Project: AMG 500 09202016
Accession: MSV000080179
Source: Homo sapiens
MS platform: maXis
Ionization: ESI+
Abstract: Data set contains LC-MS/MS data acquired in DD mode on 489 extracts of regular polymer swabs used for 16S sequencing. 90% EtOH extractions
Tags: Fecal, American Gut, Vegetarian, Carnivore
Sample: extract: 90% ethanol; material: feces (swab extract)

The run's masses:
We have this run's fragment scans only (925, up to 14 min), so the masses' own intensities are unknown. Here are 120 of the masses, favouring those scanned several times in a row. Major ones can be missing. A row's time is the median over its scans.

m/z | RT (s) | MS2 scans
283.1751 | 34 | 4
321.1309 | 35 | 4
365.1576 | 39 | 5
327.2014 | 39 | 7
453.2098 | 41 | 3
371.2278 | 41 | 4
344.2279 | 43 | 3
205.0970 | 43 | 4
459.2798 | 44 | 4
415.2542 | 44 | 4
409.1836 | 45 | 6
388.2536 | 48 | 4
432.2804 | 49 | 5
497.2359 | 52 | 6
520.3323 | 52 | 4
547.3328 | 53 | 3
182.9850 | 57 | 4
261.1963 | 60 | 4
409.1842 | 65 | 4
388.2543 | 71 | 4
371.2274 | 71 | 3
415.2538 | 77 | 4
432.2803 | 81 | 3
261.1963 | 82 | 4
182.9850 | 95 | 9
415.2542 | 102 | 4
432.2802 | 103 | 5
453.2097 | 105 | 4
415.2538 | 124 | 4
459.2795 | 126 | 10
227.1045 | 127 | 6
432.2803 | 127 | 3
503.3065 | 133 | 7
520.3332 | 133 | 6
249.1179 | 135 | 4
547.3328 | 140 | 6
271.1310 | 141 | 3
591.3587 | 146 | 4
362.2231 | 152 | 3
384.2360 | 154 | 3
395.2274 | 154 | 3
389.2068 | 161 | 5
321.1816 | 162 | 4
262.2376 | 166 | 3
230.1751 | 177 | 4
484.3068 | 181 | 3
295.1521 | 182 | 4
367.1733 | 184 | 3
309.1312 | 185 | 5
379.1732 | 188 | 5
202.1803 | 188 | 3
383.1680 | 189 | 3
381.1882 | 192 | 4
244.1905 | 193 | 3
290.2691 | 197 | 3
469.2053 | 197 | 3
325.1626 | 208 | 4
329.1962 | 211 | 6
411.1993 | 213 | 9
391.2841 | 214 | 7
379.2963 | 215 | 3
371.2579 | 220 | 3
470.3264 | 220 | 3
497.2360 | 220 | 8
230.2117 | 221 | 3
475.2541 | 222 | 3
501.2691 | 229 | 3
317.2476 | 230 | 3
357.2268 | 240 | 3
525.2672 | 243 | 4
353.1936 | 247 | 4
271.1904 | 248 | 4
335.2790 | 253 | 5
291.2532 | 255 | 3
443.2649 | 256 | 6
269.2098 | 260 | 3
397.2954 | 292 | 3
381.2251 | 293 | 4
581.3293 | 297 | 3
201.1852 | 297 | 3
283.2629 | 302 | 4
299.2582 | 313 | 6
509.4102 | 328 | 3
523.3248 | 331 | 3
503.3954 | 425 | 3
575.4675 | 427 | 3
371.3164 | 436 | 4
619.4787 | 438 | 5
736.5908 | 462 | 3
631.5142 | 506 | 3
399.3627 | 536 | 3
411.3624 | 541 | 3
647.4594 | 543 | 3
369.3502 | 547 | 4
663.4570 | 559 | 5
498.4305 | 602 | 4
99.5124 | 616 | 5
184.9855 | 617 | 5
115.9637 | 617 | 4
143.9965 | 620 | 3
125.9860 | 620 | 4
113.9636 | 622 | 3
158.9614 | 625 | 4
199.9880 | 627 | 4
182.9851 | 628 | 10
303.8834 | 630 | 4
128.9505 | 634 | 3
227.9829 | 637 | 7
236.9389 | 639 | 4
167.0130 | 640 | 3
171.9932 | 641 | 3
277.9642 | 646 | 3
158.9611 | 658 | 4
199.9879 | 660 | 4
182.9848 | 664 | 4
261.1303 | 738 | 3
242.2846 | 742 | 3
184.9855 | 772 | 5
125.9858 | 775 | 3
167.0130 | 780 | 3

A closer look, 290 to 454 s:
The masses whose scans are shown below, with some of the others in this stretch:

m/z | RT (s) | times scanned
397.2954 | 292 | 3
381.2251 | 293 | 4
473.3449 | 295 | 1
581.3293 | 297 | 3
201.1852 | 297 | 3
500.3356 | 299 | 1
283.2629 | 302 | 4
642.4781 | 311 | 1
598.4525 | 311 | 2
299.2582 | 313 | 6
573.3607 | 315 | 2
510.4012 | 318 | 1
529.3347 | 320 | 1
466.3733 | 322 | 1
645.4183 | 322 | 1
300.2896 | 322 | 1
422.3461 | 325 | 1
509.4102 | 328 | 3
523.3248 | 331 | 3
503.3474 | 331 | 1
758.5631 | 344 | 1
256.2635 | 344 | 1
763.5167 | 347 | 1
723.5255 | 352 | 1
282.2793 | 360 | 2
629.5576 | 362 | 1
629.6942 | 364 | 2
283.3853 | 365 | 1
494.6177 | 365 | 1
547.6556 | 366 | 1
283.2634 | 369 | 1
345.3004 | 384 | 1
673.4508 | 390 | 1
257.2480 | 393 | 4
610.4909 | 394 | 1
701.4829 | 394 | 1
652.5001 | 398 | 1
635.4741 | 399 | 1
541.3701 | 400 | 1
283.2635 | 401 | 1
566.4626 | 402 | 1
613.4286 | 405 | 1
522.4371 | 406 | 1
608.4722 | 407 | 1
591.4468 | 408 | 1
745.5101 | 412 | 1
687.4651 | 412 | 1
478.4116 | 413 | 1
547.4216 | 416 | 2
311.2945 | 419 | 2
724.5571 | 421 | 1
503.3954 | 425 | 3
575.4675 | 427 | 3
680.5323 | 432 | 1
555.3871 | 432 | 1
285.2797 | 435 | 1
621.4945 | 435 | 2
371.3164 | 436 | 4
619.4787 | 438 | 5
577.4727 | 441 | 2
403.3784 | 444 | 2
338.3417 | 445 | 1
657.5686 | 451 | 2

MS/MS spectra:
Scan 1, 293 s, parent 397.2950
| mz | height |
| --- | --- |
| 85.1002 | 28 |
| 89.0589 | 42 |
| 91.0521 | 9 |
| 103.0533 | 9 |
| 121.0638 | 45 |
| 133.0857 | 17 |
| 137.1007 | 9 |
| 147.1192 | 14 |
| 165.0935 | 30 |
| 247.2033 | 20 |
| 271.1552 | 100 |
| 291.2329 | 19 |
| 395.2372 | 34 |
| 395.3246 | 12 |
Composition C23H41O5+; not identified further.
Peak formulas, by exact mass:
- 291.2329 C19H31O2+
- 271.1552 C14H23O5+
- 121.0638 C8H9O+
- 103.0533 C8H7+
- 85.1002 C6H13+

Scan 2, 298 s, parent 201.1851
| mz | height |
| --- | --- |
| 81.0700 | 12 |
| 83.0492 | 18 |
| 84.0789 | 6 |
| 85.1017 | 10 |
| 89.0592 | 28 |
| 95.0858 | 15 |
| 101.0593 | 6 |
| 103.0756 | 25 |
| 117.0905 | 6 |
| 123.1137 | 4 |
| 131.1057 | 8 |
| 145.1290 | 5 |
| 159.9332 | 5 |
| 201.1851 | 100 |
Formula C12H24O2 ([M+H]+), rings plus double bonds: 1. No structure assigned.
Peak formulas, by exact mass:
- 201.1851 precursor
- 131.1057 C7H15O2+ loss of C5H10
- 117.0905 C6H13O2+ loss of C6H12
- 103.0756 C5H11O2+ loss of C7H14
- 101.0593 C5H9O2+
- 95.0858 C7H11+
- 85.1017 C6H13+
- 83.0492 C5H7O+
- 81.0700 C6H9+

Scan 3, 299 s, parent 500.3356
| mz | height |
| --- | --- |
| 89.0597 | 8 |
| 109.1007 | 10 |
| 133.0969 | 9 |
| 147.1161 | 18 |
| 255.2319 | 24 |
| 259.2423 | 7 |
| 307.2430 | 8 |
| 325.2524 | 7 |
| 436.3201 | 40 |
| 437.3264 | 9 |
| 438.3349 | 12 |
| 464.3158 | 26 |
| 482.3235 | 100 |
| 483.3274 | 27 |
Composition C30H46NO5+; not identified further.
Peak formulas, by exact mass:
- 482.3235 C30H44NO4+ loss of H2O
- 464.3158 C30H42NO3+ loss of 2 H2O
- 438.3349 C29H44NO2+ loss of CH2O3
- 436.3201 C29H42NO2+ loss of CH2O2 + H2O
- 325.2524 C23H33O+
- 307.2430 C23H31+
- 259.2423 C19H31+
- 255.2319 C16H31O2+
- 147.1161 C11H15+
- 109.1007 C8H13+

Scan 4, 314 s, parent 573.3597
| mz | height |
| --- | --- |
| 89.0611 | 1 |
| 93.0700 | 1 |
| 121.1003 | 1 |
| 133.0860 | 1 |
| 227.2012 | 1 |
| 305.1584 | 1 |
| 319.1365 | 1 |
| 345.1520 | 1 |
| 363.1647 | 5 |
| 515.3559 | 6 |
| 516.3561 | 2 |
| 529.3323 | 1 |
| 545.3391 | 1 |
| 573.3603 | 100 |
Likely formula C28H54O10 ([M+Na]+, ion C28H54NaO10+).
Peak formulas, by exact mass:
- 573.3603 precursor
- 529.3323 C26H50NaO9+ loss of C2H4O
- 363.1647 C16H27O9+
- 345.1520 C14H26NaO8+
- 227.2012 C14H27O2+
- 133.0860 C6H13O3+
- 121.1003 C9H13+
- 93.0700 C7H9+
Structure candidates for C28H54O10 [M+Na]+, most likely first:
- 22% CCCCCCCCCCCCCC(=O)OCCOCCOCCOCCOCCOCCOCC(=O)O (in silico)
- 78% not listed

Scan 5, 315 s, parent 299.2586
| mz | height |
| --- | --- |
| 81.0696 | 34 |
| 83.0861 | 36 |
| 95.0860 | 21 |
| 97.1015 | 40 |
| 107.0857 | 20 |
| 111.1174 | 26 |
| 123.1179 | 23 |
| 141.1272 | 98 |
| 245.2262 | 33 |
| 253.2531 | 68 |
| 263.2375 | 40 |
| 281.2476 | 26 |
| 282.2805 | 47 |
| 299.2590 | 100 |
Likely formula C18H34O3 ([M+H]+, ion C18H35O3+). Likely class: Fatty Acyls.
Peak formulas, by exact mass:
- 299.2590 precursor
- 281.2476 C18H33O2+ loss of H2O
- 263.2375 C18H31O+ loss of 2 H2O
- 253.2531 C17H33O+ loss of CH2O2
- 245.2262 C18H29+ loss of 3 H2O
- 141.1272 C9H17O+
- 111.1174 C8H15+
- 107.0857 C8H11+
- 97.1015 C7H13+
- 95.0860 C7H11+
- 83.0861 C6H11+
- 81.0696 C6H9+
Structure candidates for C18H34O3 [M+H]+, most likely first:
- 26% 10-Oxooctadecanoic acid, CCCCCCCCC(=O)CCCCCCCCC(=O)O
- 5% FA 18:1+1O, CCCCCCCCC1OC1CCCCCCCC(=O)O
- 69% not listed

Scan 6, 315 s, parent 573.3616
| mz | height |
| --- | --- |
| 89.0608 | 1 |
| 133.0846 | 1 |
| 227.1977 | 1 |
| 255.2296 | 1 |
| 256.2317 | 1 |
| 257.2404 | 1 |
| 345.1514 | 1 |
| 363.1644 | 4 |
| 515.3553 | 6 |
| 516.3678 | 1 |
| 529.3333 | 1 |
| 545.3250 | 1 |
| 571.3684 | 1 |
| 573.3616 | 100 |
Likely formula C28H54O10 ([M+Na]+, ion C28H54NaO10+). This scan alone may not settle the call.
Peak formulas, by exact mass:
- 573.3616 precursor
- 545.3250 C26H50NaO10+ loss of C2H4
- 363.1644 C16H27O9+
- 345.1514 C14H26NaO8+
- 133.0846 C6H13O3+
Structure candidates for C28H54O10 [M+Na]+, most likely first:
- 18% CCCCCCCCCCCCCC(=O)OCCOCCOCCOCCOCCOCCOCC(=O)O (in silico)
- 82% not listed

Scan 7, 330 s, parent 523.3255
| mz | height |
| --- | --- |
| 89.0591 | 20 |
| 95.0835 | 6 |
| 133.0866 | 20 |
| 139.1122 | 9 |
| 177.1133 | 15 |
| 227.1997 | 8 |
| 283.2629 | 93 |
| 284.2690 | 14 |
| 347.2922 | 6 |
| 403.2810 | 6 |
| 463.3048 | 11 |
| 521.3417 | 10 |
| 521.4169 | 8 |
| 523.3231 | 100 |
Ion formula probably C27H48NaO8+. This scan alone may not settle the call.
Peak formulas, by exact mass:
- 523.3231 precursor
- 347.2922 C21H40NaO2+
- 283.2629 C18H35O2+
- 227.1997 C14H27O2+
- 139.1122 C9H15O+
Structure candidates for C27H48O8 [M+Na]+, most likely first:
- 24% 2,3-diacetyloxypropyl 12-acetyloxyoctadecanoate, CCCCCCC(CCCCCCCCCCC(=O)OCC(COC(C)=O)OC(C)=O)OC(C)=O
- 76% not listed

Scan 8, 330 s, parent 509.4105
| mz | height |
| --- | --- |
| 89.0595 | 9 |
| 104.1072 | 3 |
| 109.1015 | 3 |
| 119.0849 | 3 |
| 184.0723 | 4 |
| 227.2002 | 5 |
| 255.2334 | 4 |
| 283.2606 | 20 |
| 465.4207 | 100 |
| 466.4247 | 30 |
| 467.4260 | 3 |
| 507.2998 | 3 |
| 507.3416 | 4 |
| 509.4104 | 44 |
Precursor loses CO2 to 465.4207. Tentative formulas, best first: C33H53N2O2+ 0.64. Top candidate: [M+H]+ of C33H52N2O2. Under C33H53N2O2+: assigned product ions: 465.4207 C32H53N2+, 227.2002 C14H27O2+.

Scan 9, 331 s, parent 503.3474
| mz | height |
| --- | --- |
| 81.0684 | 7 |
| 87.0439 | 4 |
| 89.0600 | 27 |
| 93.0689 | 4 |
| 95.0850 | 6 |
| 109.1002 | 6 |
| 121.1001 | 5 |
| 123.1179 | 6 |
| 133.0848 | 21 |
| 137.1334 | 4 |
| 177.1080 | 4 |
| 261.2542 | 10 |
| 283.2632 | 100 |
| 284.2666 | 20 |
Fragments with one fitting formula: 109.1002 C8H13+, 95.0850 C7H11+, 89.0600 C4H9O2+.

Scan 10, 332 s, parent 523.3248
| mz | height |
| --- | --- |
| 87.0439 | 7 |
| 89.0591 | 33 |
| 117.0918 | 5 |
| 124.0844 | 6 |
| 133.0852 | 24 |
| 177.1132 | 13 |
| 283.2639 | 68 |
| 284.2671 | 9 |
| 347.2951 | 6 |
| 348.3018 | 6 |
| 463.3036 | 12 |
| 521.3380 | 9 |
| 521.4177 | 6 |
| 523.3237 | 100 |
Ion formula probably C27H48NaO8+. This scan alone may not settle the call.
Peak formulas, by exact mass:
- 523.3237 precursor
- 347.2951 C23H39O2+
- 283.2639 C18H35O2+
- 117.0918 C6H13O2+
- 87.0439 C4H7O2+
Structure candidates for C27H48O8 [M+Na]+, most likely first:
- 24% 2,3-diacetyloxypropyl 12-acetyloxyoctadecanoate, CCCCCCC(CCCCCCCCCCC(=O)OCC(COC(C)=O)OC(C)=O)OC(C)=O
- 76% not listed

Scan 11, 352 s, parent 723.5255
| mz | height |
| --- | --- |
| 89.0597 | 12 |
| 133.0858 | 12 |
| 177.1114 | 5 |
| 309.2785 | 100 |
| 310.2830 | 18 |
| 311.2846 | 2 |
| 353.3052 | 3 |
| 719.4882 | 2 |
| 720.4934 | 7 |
Likely formula C38H74O12 ([M+H]+, ion C38H75O12+).
Peak formulas, by exact mass:
- 309.2785 C20H37O2+
- 177.1114 C8H17O4+
- 133.0858 C6H13O3+
- 89.0597 C4H9O2+
Structure candidates for C38H74O12 [M+H]+, most likely first:
- 19% CCCCCCCCC=CCCCCCCCC(=O)OCCOCCOCCOCCOCCOCCOCCOCCOCCOCCO (in silico)
- 81% not listed

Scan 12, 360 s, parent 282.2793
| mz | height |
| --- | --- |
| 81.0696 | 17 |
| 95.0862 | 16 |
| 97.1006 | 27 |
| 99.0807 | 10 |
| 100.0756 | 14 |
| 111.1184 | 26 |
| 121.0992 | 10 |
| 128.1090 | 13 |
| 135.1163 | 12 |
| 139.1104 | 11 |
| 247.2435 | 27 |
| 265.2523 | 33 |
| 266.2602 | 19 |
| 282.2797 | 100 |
Tentatively the lipid FA 18:1 amide (C18H35NO, [M+H]+).

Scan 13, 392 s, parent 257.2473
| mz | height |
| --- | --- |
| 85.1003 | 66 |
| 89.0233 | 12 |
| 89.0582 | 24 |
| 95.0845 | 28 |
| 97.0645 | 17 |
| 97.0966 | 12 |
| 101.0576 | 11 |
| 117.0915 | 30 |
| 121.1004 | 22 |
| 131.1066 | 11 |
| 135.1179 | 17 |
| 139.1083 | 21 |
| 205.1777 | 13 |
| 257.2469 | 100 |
Likely formula C16H32O2 ([M+H]+, ion C16H33O2+). Likely class: Fatty Acyls.
Peak formulas, by exact mass:
- 257.2469 precursor
- 131.1066 C7H15O2+
- 121.1004 C9H13+
- 117.0915 C6H13O2+
- 97.0645 C6H9O+
- 95.0845 C7H11+
- 85.1003 C6H13+
Structure candidates for C16H32O2 [M+H]+, most likely first:
- 47% Methyl pentadecanoate, CCCCCCCCCCCCCCC(=O)OC
- 4% Tetradecyl acetate, CCCCCCCCCCCCCCOC(C)=O
- 49% not listed

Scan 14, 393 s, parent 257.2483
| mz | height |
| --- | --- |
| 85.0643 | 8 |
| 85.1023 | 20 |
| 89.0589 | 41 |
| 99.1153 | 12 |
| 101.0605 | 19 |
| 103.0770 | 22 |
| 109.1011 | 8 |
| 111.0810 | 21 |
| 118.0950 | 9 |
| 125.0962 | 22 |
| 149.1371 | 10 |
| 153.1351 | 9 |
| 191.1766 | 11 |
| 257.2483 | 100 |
Likely formula C16H32O2 ([M+H]+, ion C16H33O2+).

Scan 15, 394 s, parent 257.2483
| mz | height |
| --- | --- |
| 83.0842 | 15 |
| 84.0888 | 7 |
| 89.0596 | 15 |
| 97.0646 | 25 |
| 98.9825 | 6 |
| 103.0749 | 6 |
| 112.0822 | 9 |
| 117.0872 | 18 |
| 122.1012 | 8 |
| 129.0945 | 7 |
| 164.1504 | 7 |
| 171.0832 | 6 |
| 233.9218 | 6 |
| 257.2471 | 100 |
Likely formula C16H32O2 ([M+H]+, ion C16H33O2+).

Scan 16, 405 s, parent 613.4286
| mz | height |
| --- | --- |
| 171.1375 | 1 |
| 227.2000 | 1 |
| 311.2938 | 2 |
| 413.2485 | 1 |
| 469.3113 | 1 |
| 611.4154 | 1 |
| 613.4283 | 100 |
Likely formula C32H62O9 ([M+Na]+, ion C32H62NaO9+).
Peak formulas, by exact mass:
- 613.4283 precursor
- 469.3113 C24H46NaO7+
- 413.2485 C20H38NaO7+
- 311.2938 C20H39O2+
- 227.2000 C14H27O2+
- 171.1375 C10H19O2+
Structure candidates for C32H62O9 [M+Na]+, most likely first:
- 45% CCCCCCCCCCCC(=O)OCCOCCOCCOCCOCCOCCOC(=O)CCCCCCC
- 25% CCCCCCCCCCCC(=O)OCCOCCOCCOCCOCCOCCOC(=O)C(CC)CCCC
- 30% not listed

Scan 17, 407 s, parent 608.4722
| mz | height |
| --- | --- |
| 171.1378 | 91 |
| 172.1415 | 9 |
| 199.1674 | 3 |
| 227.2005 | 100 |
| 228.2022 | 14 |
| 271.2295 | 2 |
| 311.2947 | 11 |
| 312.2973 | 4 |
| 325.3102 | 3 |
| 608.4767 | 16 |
Appears at about the same time as scan 16, and the two masses fit one molecule, C32H62O9, as [M+Na]+ there and [M+NH4]+ here. [M+NH4]+ of C32H62O9; probably CCCCCCCCCCCC(=O)OCCOCCOCCOCCOCCOCCOC(=O)CCCCCCC or a near isomer. Likely class: Glycerolipids.
Peak formulas, by exact mass:
- 608.4767 precursor
- 311.2947 C20H39O2+
- 227.2005 C14H27O2+
- 171.1378 C10H19O2+

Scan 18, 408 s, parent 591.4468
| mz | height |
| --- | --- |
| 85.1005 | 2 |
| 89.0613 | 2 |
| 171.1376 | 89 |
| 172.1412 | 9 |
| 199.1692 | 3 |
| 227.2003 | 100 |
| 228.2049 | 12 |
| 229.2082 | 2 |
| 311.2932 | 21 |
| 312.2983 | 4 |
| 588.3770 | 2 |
Elutes with scan 17, and the two masses fit one molecule, C32H62O9, as [M+NH4]+ there and [M+H]+ here. [M+H]+ of C32H62O9; probably CCCCCCCCCCCC(=O)OCCOCCOCCOCCOCCOCCOC(=O)CCCCCCC or a near isomer.
Peak formulas, by exact mass:
- 311.2932 C20H39O2+
- 227.2003 C14H27O2+
- 171.1376 C10H19O2+

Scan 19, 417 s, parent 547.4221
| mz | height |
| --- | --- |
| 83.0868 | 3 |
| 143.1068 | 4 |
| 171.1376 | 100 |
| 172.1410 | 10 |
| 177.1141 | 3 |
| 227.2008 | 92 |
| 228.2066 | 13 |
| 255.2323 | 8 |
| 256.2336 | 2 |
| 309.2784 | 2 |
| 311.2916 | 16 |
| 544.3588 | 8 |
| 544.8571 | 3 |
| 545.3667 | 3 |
Tentatively CCCCCCCCCCCC(=O)OCCOCCOCCOCCOCCOC(=O)CCCCCCC or a related isomer (C30H58O8, [M+H]+). Likely class: Glycerolipids.
Peak formulas, by exact mass:
- 255.2323 C16H31O2+
- 227.2008 C14H27O2+
- 171.1376 C10H19O2+

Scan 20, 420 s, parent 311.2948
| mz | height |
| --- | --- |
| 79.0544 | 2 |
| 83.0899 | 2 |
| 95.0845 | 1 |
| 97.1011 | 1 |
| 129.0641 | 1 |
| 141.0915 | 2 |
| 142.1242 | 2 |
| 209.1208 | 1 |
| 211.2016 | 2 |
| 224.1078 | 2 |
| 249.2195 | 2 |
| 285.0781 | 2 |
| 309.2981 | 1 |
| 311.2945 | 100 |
Likely formula C20H38O2 ([M+H]+, ion C20H39O2+).

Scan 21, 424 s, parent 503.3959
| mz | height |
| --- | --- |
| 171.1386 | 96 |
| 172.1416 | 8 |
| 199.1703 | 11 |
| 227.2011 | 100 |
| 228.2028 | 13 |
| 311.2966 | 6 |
Tentatively CCCCCCCCCCCC(=O)OCCOCCOCCOCCOC(=O)CCCCCCC or a related isomer (C28H54O7, [M+H]+).
Peak formulas, by exact mass:
- 227.2011 C14H27O2+
- 171.1386 C10H19O2+

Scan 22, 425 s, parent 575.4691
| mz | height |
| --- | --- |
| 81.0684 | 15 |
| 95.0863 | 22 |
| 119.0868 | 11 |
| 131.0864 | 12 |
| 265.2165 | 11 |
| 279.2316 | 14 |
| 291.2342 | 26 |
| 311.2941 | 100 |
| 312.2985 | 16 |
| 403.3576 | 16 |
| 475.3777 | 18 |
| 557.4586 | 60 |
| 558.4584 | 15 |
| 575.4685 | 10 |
Ion formula probably C36H63O5+.
Peak formulas, by exact mass:
- 575.4685 precursor
- 557.4586 C36H61O4+ loss of H2O
- 475.3777 C30H51O4+
- 403.3576 C27H47O2+
- 311.2941 C20H39O2+
- 279.2316 C18H31O2+
- 265.2165 C17H29O2+
- 95.0863 C7H11+

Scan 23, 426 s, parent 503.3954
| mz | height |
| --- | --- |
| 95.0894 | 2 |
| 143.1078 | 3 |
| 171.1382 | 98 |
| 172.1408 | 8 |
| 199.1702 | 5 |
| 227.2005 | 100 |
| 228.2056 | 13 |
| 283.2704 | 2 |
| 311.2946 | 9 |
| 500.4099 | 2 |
Tentatively CCCCCCCCCCCC(=O)OCCOCCOCCOCCOC(=O)CCCCCCC or a related isomer (C28H54O7, [M+H]+).
Peak formulas, by exact mass:
- 311.2946 C20H39O2+
- 227.2005 C14H27O2+
- 171.1382 C10H19O2+

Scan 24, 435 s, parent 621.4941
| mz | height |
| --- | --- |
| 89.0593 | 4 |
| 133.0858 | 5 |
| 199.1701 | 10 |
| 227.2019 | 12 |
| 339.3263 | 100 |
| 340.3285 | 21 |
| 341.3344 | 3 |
Likely formula C34H68O9 ([M+H]+, ion C34H69O9+).
Peak formulas, by exact mass:
- 339.3263 C22H43O2+
- 199.1701 C12H23O2+
Structure candidates for C34H68O9 [M+H]+, most likely first:
- 20% CCCCCCCCCCCCCCCCCCCC(=O)OCCOCCOCCOCCOCCOCCOCCO (in silico)
- 80% not listed

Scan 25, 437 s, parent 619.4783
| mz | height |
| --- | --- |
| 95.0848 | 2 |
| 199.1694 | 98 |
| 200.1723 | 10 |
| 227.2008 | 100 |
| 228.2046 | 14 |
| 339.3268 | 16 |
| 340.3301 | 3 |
Ion formula probably C34H67O9+. Another ion of the same compound would help confirm this.
Peak formulas, by exact mass:
- 339.3268 C22H43O2+
- 227.2008 C14H27O2+
- 199.1694 C12H23O2+

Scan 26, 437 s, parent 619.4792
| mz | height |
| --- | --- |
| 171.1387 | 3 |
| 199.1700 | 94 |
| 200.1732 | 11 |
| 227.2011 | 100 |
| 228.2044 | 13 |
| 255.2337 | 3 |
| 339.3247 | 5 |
Ion formula probably C34H67O9+. Another ion of the same compound would help confirm this.
Peak formulas, by exact mass:
- 339.3247 C22H43O2+
- 227.2011 C14H27O2+
- 199.1700 C12H23O2+

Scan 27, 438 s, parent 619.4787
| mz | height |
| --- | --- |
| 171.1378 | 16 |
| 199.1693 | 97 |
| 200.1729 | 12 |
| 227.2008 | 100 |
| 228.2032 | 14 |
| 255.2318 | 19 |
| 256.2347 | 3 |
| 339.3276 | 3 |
Ion formula probably C34H67O9+. Another ion of the same compound would help confirm this.
Peak formulas, by exact mass:
- 255.2318 C16H31O2+
- 227.2008 C14H27O2+
- 199.1693 C12H23O2+
- 171.1378 C10H19O2+

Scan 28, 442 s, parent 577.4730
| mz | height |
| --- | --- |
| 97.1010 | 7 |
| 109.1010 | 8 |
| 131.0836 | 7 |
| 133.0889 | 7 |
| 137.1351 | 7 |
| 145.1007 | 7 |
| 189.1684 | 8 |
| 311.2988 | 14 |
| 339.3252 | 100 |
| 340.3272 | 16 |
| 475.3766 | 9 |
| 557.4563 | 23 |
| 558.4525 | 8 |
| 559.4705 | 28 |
Fragments with one fitting formula: 145.1007 C11H13+, 109.1010 C8H13+, 97.1010 C7H13+.

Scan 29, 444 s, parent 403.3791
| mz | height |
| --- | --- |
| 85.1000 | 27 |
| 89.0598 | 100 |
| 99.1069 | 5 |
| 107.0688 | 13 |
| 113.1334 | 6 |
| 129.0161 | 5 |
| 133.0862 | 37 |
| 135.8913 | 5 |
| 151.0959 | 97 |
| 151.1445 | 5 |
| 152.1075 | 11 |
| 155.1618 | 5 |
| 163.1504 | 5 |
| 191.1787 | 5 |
Likely formula C24H50O4 ([M+H]+, ion C24H51O4+). This scan alone may not settle the call.
Peak formulas, by exact mass:
- 191.1787 C14H23+
- 151.0959 C6H15O4+
- 85.1000 C6H13+
Structure candidates for C24H50O4 [M+H]+, most likely first:
- 31% 2-[2-(2-octadecoxyethoxy)ethoxy]ethanol, CCCCCCCCCCCCCCCCCCOCCOCCOCCO
- 69% not listed

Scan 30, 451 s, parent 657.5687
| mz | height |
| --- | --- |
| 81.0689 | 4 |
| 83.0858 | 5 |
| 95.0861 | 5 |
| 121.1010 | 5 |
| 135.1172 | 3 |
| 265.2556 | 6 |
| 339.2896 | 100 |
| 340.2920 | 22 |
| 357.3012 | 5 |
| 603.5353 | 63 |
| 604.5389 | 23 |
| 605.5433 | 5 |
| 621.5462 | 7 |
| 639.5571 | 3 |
Precursor loses 3 H2O to 603.5353. Tentative formulas, best first: C39H77O7+ 0.88. Top candidate: [M+H]+ of C39H76O7. Under C39H77O7+: fragments: 621.5462 C39H73O5+, 603.5353 C39H71O4+, 357.3012 C21H41O4+, 339.2896 C21H39O3+, 121.1010 C9H13+, 95.0861 C7H11+, 83.0858 C6H11+.

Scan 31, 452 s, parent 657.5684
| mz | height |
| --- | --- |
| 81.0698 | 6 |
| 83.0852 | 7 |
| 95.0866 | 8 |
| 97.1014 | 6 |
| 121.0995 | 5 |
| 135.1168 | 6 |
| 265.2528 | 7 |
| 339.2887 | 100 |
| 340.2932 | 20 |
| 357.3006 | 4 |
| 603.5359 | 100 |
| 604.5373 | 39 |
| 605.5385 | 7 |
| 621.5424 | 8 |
Precursor loses 3 H2O to 603.5359. Fragments with one fitting formula: 135.1168 C10H15+, 97.1014 C7H13+, 83.0852 C6H11+, 81.0698 C6H9+.

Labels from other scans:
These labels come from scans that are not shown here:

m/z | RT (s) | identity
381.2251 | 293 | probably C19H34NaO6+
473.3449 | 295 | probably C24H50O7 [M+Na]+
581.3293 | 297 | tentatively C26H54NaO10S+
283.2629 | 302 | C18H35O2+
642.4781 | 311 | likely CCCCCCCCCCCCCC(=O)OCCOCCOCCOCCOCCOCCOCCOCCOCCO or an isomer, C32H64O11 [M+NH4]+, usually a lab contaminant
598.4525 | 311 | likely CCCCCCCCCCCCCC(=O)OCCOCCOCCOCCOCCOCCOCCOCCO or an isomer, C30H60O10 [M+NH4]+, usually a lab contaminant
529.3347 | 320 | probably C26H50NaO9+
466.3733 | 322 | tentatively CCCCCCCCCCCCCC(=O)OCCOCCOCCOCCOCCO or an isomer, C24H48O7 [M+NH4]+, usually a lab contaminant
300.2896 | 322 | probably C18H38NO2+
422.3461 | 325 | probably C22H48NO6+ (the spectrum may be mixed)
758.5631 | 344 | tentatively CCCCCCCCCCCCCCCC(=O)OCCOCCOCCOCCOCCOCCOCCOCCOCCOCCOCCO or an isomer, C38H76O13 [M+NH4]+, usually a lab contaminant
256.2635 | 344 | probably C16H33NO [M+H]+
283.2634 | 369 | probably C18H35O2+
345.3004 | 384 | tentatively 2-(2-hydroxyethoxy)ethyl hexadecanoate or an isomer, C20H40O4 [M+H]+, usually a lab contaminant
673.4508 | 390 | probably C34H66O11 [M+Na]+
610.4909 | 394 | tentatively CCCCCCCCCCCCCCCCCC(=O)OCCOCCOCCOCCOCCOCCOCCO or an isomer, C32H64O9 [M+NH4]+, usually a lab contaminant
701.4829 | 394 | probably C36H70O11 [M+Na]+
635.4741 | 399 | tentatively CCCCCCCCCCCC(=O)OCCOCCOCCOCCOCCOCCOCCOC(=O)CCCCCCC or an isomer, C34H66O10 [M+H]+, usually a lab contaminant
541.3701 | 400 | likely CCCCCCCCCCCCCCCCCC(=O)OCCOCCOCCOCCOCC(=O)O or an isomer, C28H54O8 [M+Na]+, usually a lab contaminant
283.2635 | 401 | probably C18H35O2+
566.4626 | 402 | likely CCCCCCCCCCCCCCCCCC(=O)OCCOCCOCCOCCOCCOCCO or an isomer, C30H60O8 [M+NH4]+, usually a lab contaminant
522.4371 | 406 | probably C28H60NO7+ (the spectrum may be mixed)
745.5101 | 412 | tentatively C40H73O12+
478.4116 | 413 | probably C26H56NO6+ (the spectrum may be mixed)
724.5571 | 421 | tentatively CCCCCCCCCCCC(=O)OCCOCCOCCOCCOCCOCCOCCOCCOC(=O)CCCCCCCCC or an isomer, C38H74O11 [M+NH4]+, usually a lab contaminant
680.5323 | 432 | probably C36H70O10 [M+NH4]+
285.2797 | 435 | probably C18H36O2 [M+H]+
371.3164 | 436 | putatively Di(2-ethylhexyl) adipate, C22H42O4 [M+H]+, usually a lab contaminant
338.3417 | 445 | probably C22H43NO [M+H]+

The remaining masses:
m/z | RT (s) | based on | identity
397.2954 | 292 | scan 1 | C23H41O5+
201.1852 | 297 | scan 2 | probably C12H24O2 [M+H]+
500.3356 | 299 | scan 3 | C30H46NO5+
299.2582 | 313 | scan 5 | probably C18H34O3 [M+H]+
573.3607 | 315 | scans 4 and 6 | probably C28H54O10 [M+Na]+
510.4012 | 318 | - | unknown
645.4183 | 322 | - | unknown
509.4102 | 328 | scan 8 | unknown
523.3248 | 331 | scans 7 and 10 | tentatively C27H48NaO8+
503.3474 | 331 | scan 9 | unknown
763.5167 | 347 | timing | probably [M+Na]+ of the molecule that gives 758.5631 (C38H76O13), usually a lab contaminant
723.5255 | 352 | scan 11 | probably C38H74O12 [M+H]+
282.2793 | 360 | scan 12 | tentatively FA 18:1 amide, C18H35NO [M+H]+, usually a lab contaminant
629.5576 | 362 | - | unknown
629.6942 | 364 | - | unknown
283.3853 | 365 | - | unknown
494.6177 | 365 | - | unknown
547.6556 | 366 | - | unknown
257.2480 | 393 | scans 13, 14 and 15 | probably C16H32O2 [M+H]+
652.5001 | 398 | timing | probably [M+NH4]+ of the molecule that gives 635.4741 (C34H66O10), usually a lab contaminant
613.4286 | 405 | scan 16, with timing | probably [M+Na]+ of the molecule that gives 591.4468 (C32H62O9), usually a lab contaminant
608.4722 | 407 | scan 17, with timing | probably [M+NH4]+ of the molecule that gives 591.4468 (C32H62O9), usually a lab contaminant
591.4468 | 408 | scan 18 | likely CCCCCCCCCCCC(=O)OCCOCCOCCOCCOCCOCCOC(=O)CCCCCCC or an isomer, C32H62O9 [M+H]+, usually a lab contaminant
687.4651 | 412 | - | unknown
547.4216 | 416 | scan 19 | tentatively CCCCCCCCCCCC(=O)OCCOCCOCCOCCOCCOC(=O)CCCCCCC or an isomer, C30H58O8 [M+H]+, usually a lab contaminant
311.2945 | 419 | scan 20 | probably C20H38O2 [M+H]+
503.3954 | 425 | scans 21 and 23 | tentatively CCCCCCCCCCCC(=O)OCCOCCOCCOCCOC(=O)CCCCCCC or an isomer, C28H54O7 [M+H]+, usually a lab contaminant
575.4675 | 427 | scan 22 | tentatively C36H63O5+
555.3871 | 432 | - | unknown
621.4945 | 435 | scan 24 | probably C34H68O9 [M+H]+
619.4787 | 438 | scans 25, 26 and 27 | tentatively C34H67O9+
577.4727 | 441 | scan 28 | unknown
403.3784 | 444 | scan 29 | probably C24H50O4 [M+H]+
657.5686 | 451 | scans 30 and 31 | unknown

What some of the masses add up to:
- At 344 s, 2 masses probably come from one molecule, tentatively CCCCCCCCCCCCCCCC(=O)OCCOCCOCCOCCOCCOCCOCCOCCOCCOCCOCCO or an isomer (C38H76O13), usually a lab contaminant: 758.5631 [M+NH4]+ and 763.5167 [M+Na]+.
- At 399 s, 2 masses probably come from one molecule, tentatively CCCCCCCCCCCC(=O)OCCOCCOCCOCCOCCOCCOCCOC(=O)CCCCCCC or an isomer (C34H66O10), usually a lab contaminant: 635.4741 [M+H]+ and 652.5001 [M+NH4]+.
- At 408 s, 3 masses probably come from one molecule, likely CCCCCCCCCCCC(=O)OCCOCCOCCOCCOCCOCCOC(=O)CCCCCCC or an isomer (C32H62O9), usually a lab contaminant: 591.4468 [M+H]+, 613.4286 [M+Na]+ and 608.4722 [M+NH4]+.